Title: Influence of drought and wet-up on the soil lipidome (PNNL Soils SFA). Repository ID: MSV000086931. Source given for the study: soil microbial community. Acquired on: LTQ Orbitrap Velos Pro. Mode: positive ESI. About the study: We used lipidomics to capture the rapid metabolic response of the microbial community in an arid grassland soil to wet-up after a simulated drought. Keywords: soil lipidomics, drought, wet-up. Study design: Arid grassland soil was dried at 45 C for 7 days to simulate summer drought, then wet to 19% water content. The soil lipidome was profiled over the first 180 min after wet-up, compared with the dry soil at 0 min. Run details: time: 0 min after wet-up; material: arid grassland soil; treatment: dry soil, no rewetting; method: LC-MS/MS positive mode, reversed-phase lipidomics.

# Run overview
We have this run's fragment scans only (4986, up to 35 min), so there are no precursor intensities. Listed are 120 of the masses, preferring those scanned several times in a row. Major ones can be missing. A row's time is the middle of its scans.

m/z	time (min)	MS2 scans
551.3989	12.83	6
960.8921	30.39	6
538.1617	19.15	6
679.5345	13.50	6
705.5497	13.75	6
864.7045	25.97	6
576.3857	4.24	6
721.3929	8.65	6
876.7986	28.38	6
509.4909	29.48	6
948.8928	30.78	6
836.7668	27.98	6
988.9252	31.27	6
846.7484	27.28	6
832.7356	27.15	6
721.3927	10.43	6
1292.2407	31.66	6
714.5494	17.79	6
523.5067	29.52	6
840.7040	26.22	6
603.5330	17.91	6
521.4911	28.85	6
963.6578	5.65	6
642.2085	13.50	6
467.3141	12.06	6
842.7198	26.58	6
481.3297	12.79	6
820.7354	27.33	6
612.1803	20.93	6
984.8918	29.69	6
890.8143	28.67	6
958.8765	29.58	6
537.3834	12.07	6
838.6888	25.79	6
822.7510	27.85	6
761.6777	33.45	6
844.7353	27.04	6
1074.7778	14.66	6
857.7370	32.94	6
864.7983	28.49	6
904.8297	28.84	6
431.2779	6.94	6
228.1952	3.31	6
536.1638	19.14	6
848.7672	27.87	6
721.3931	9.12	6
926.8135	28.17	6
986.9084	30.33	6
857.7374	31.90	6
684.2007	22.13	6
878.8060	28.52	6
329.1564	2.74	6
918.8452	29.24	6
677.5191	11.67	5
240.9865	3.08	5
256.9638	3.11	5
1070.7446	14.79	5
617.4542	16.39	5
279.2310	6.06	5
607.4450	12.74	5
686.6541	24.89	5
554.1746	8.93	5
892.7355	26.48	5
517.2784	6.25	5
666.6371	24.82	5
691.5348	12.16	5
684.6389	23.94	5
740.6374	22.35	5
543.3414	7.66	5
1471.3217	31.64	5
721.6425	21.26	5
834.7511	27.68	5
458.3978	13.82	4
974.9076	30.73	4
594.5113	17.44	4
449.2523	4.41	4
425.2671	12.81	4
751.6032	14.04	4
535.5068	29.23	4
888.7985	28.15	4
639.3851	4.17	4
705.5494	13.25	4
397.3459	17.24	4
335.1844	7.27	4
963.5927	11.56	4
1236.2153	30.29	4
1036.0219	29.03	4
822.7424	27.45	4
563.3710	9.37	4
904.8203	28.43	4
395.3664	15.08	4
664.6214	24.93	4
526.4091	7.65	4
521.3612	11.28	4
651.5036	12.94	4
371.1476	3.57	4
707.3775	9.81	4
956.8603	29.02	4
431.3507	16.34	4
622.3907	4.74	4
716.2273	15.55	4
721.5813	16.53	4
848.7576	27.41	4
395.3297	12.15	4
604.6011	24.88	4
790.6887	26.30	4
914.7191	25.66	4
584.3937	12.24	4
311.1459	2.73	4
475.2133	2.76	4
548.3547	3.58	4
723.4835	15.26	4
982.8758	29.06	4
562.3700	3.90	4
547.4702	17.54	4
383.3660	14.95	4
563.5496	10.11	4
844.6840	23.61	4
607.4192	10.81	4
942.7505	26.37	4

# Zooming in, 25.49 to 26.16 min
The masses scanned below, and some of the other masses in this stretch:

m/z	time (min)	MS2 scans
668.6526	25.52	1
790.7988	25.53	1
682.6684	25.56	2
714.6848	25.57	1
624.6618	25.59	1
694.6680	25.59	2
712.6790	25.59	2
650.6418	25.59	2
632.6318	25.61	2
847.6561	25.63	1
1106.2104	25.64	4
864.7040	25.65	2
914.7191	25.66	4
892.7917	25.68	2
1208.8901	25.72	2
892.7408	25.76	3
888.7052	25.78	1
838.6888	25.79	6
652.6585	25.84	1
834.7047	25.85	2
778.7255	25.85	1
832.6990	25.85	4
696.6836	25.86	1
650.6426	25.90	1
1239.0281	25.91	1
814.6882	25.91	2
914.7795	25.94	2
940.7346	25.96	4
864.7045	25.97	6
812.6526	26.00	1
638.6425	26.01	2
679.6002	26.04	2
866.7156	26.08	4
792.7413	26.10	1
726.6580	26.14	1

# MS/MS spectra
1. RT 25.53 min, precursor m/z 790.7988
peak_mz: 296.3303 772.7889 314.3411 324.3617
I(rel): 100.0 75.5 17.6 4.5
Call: Likely formula C52H103NO3 ([M+H]+, ion C52H104NO3+). Estimated probability 0.95.
Assigned peaks:
- 296.3303 = C20H42N+
- 314.3411 = C20H44NO+
- 324.3617 = C22H46N+
- 772.7889 = C52H102NO2+ (H2O lost)

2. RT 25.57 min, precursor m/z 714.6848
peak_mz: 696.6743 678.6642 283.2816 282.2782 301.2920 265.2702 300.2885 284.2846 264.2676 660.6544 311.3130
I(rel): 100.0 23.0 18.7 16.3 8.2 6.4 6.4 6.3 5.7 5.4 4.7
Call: Tentative composition C44H90NO5+. The selected precursor is its M+2 isotope peak.

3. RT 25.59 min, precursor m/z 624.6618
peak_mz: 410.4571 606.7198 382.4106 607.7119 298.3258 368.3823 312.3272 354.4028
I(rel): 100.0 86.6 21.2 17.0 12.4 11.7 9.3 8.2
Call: Tentative composition C41H86NO2+. A better scan would help confirm this.

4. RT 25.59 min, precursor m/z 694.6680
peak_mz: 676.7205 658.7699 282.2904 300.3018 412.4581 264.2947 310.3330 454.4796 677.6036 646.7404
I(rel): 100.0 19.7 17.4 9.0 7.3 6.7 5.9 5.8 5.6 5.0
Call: Reads as inorganic or metal-containing ion. Estimated probability 0.80.

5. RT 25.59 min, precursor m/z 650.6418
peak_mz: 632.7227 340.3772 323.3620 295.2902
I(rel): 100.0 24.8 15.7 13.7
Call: The ion is C42H84NO3+. A better scan would help confirm this. Some main peaks are unassigned, so the spectrum may be mixed.

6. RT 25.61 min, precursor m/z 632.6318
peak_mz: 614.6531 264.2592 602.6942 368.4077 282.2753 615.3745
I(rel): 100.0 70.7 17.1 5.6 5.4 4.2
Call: The ion is C42H82NO2+. A better scan would help confirm this. Some main peaks are unassigned, so the spectrum may be mixed.

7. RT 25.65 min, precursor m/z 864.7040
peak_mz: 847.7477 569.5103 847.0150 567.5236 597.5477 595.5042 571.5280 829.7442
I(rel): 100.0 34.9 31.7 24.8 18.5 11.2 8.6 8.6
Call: Tentative composition C55H94NO6+. Some main peaks are unassigned, so the spectrum may be mixed.

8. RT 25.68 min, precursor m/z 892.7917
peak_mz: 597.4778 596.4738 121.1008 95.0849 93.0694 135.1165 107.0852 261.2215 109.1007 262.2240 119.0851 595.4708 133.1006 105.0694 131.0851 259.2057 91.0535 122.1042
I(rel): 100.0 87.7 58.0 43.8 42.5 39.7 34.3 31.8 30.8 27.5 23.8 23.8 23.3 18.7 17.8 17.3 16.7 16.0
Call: By mass alone: 135.1165 C10H15+, 133.1006 C10H13+, 131.0851 C10H11+, 121.1008 C9H13+, 119.0851 C9H11+, 109.1007 C8H13+, 107.0852 C8H11+, 105.0694 C8H9+, 95.0849 C7H11+, 93.0694 C7H9+, 91.0535 C7H7+. No confident formula. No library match.

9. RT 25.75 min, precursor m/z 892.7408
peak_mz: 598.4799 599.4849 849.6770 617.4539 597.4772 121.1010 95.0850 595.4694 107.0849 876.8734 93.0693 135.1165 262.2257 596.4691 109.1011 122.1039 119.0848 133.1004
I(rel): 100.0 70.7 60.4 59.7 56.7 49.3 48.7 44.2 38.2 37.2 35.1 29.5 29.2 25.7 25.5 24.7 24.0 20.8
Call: Tentative composition C57H98NO6+.

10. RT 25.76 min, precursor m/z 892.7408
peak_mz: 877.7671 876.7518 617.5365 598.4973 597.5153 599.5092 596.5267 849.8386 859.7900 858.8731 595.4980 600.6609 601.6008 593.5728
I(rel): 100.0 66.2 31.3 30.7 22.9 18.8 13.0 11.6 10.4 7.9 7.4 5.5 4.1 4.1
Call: Tentative composition C57H98NO6+. A better scan would help confirm this.

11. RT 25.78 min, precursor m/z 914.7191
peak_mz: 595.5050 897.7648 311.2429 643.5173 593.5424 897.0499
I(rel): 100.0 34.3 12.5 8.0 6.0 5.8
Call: Tentative composition C59H96NO6+.
Assigned peaks:
- 595.5050 = C40H67O3+

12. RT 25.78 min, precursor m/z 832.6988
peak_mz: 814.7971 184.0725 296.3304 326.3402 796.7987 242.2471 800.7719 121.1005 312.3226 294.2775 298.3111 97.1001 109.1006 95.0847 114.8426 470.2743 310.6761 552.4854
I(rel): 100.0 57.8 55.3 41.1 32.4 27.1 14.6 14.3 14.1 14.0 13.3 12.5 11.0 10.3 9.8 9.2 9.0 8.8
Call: By mass alone: 121.1005 C9H13+, 109.1006 C8H13+, 97.1001 C7H13+, 95.0847 C7H11+. No confident formula. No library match.

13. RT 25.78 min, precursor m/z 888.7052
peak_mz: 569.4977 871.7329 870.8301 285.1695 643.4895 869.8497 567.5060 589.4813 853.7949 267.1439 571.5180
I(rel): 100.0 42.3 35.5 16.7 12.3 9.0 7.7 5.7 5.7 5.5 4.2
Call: Tentative composition C57H94NO6+. Estimated probability 0.78.
Assigned peaks:
- 285.1695 = C15H25O5+
- 589.4813 = C37H65O5+
- 643.4895 = C40H67O6+

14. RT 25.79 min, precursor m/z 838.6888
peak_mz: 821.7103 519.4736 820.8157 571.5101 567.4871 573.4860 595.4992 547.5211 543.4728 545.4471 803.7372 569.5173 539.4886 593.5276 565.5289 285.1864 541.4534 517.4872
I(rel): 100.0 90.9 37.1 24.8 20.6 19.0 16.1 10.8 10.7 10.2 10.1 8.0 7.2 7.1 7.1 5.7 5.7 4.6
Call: Tentative composition C53H92NO6+.

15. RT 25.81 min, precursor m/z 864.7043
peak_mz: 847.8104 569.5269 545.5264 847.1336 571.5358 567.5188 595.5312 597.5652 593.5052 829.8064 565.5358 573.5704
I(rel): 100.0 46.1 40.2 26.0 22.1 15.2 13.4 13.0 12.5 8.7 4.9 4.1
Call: Tentative composition C55H94NO6+.

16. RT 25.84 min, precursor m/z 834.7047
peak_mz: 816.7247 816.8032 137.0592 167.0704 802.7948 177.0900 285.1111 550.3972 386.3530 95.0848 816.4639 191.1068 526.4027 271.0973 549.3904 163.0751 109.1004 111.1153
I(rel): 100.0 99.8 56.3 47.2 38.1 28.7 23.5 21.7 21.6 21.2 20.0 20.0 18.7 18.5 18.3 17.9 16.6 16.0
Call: By mass alone: 167.0704 C9H11O3+, 109.1004 C8H13+, 95.0848 C7H11+. No confident formula. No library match.

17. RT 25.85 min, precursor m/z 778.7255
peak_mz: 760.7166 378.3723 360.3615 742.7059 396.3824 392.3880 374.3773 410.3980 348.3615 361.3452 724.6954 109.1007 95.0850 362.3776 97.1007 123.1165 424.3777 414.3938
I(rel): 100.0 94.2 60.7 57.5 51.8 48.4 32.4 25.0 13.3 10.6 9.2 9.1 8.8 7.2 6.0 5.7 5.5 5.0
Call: A weak lead: Cer 49:2;O4, C49H95NO5, [M+H]+. Estimated probability 0.65.
Assigned peaks:
- 95.0850 = C7H11+
- 97.1007 = C7H13+
- 109.1007 = C8H13+
- 123.1165 = C9H15+
- 348.3615 = C24H46N+
- 360.3615 = C25H46N+
- 361.3452 = C25H45O+
- 362.3776 = C25H48N+
- 374.3773 = C26H48N+
- 378.3723 = C25H48NO+
- 392.3880 = C26H50NO+
- 396.3824 = C25H50NO2+
- 410.3980 = C26H52NO2+
- 414.3938 = C25H52NO3+
- 424.3777 = C26H50NO3+
- 724.6954 = C49H90NO2+ (3 H2O lost)
- 742.7059 = C49H92NO3+ (2 H2O lost)
- 760.7166 = C49H94NO4+ (H2O lost)

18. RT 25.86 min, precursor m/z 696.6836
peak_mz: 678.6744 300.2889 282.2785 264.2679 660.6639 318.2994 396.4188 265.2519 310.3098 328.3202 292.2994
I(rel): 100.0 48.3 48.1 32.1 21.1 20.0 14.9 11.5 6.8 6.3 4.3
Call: A weak lead: Cer 44:0;O3, C44H89NO4, [M+H]+. Estimated probability 0.67.
Assigned peaks:
- 264.2679 = C18H34N+
- 265.2519 = C18H33O+
- 282.2785 = C18H36NO+
- 292.2994 = C20H38N+
- 300.2889 = C18H38NO2+
- 310.3098 = C20H40NO+
- 318.2994 = C18H40NO3+
- 328.3202 = C20H42NO2+
- 396.4188 = C26H54NO+
- 660.6639 = C44H86NO2+ (2 H2O lost)
- 678.6744 = C44H88NO3+ (H2O lost)

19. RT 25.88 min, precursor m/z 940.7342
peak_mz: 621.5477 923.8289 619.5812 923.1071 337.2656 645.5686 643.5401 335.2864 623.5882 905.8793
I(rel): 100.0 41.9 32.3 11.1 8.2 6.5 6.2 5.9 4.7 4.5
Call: The ion is C61H98NO6+. Estimated probability 0.98. Class: Glycerolipids. A better scan would help confirm this.
Assigned peaks:
- 619.5812 = C44H75O+
- 621.5477 = C42H71NO2+•
- 643.5401 = C45H71O2+

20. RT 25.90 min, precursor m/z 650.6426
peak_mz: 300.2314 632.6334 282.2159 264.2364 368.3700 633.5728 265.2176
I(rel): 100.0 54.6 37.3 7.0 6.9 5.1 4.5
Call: The ion is C42H84NO3+.

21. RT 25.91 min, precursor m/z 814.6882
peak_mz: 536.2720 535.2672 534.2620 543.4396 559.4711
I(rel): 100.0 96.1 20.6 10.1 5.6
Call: Tentative composition C51H92NO6+. Some main peaks are unassigned, so the spectrum may be mixed.

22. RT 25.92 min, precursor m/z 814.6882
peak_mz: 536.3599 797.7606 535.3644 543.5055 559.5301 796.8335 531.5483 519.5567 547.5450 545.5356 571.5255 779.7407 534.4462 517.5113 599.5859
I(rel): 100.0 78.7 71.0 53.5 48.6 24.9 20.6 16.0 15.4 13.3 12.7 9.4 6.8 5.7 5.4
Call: Tentative composition C51H92NO6+. A better scan would help confirm this.

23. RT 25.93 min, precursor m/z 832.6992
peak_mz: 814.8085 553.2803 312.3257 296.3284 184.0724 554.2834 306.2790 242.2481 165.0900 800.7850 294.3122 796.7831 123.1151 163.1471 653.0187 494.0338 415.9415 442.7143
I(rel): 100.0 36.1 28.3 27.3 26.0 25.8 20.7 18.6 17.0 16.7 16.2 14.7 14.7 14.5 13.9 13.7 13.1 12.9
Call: Tentative composition C51H94NO7+. This ion alone may not settle the call.

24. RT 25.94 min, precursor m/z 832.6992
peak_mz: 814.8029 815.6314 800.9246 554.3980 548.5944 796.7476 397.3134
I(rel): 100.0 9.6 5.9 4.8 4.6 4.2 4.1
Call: Tentative composition C51H94NO7+. This ion alone may not settle the call.

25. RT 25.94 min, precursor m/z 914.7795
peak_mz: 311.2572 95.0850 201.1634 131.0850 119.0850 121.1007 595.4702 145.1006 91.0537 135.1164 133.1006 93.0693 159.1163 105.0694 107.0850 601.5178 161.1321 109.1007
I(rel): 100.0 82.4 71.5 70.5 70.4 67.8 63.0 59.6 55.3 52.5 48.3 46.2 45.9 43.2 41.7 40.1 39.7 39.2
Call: Formula C57H100O7 ([M+NH4]+), rings plus double bonds: 8. No structure assigned.
Assigned peaks:
- 91.0537 = C7H7+
- 93.0693 = C7H9+
- 95.0850 = C7H11+
- 105.0694 = C8H9+
- 107.0850 = C8H11+
- 109.1007 = C8H13+
- 119.0850 = C9H11+
- 121.1007 = C9H13+
- 131.0850 = C10H11+
- 133.1006 = C10H13+
- 135.1164 = C10H15+
- 145.1006 = C11H13+
- 159.1163 = C12H15+
- 161.1321 = C12H17+
- 201.1634 = C15H21+
- 311.2572 = C19H35O3+
- 601.5178 = C39H69O4+

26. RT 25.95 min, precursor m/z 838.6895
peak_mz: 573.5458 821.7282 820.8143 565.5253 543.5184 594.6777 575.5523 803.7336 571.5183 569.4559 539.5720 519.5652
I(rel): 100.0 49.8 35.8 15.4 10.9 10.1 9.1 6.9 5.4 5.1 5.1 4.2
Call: Tentative composition C53H92NO6+.

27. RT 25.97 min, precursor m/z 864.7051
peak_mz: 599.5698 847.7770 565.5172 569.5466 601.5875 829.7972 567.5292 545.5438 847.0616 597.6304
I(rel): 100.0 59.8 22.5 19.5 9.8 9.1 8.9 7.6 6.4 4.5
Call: Tentative composition C55H94NO6+. A better scan would help confirm this. Some main peaks are unassigned, so the spectrum may be mixed.

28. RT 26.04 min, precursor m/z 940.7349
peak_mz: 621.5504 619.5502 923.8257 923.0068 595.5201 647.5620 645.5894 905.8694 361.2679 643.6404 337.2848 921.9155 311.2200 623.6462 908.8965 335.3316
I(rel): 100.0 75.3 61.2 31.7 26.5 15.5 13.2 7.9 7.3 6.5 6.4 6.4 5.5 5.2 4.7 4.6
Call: Tentative composition C61H98NO6+.

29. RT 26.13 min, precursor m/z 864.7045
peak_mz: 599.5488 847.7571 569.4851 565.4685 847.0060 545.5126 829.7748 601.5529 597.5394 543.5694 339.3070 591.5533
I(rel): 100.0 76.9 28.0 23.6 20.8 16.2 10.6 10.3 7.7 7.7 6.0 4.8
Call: Tentative composition C55H94NO6+.

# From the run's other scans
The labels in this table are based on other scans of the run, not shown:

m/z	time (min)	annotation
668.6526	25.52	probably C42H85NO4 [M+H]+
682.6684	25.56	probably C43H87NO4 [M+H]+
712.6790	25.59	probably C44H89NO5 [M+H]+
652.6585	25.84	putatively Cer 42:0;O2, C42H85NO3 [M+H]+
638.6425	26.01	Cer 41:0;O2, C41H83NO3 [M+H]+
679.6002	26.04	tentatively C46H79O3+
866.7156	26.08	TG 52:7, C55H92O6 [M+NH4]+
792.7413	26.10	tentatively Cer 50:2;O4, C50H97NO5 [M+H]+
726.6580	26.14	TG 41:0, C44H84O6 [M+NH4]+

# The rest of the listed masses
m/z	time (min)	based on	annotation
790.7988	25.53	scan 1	probably C52H103NO3 [M+H]+
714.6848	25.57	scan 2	perhaps an isotope peak of C44H90NO5+
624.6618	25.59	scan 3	tentatively C41H86NO2+
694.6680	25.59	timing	probably [M+H-H2O]+ of the molecule that gives 712.6790 (C44H89NO5)
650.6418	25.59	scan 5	probably C42H84NO3+ (the spectrum may be mixed)
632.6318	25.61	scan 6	probably C42H82NO2+ (the spectrum may be mixed)
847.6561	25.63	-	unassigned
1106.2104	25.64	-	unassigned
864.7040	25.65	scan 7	tentatively C55H94NO6+ (the spectrum may be mixed)
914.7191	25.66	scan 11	tentatively C59H96NO6+
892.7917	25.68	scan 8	unassigned
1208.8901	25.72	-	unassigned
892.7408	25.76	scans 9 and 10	tentatively C57H98NO6+
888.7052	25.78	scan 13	tentatively C57H94NO6+
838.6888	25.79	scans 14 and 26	tentatively C53H92NO6+
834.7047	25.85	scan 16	unassigned
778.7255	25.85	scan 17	tentatively Cer 49:2;O4, C49H95NO5 [M+H]+
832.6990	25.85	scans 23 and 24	tentatively C51H94NO7+
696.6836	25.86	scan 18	tentatively Cer 44:0;O3, C44H89NO4 [M+H]+
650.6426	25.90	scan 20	probably C42H84NO3+
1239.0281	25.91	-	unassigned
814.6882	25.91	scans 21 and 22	tentatively C51H92NO6+ (the spectrum may be mixed)
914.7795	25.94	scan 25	probably C57H100O7 [M+NH4]+
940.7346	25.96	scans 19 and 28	probably C61H98NO6+
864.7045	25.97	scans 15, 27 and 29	tentatively C55H94NO6+
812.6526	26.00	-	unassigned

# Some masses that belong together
- At 25.59 min, 2 masses probably come from one molecule, C44H89NO5: 712.6790 [M+H]+ and 694.6680 [M+H-H2O]+.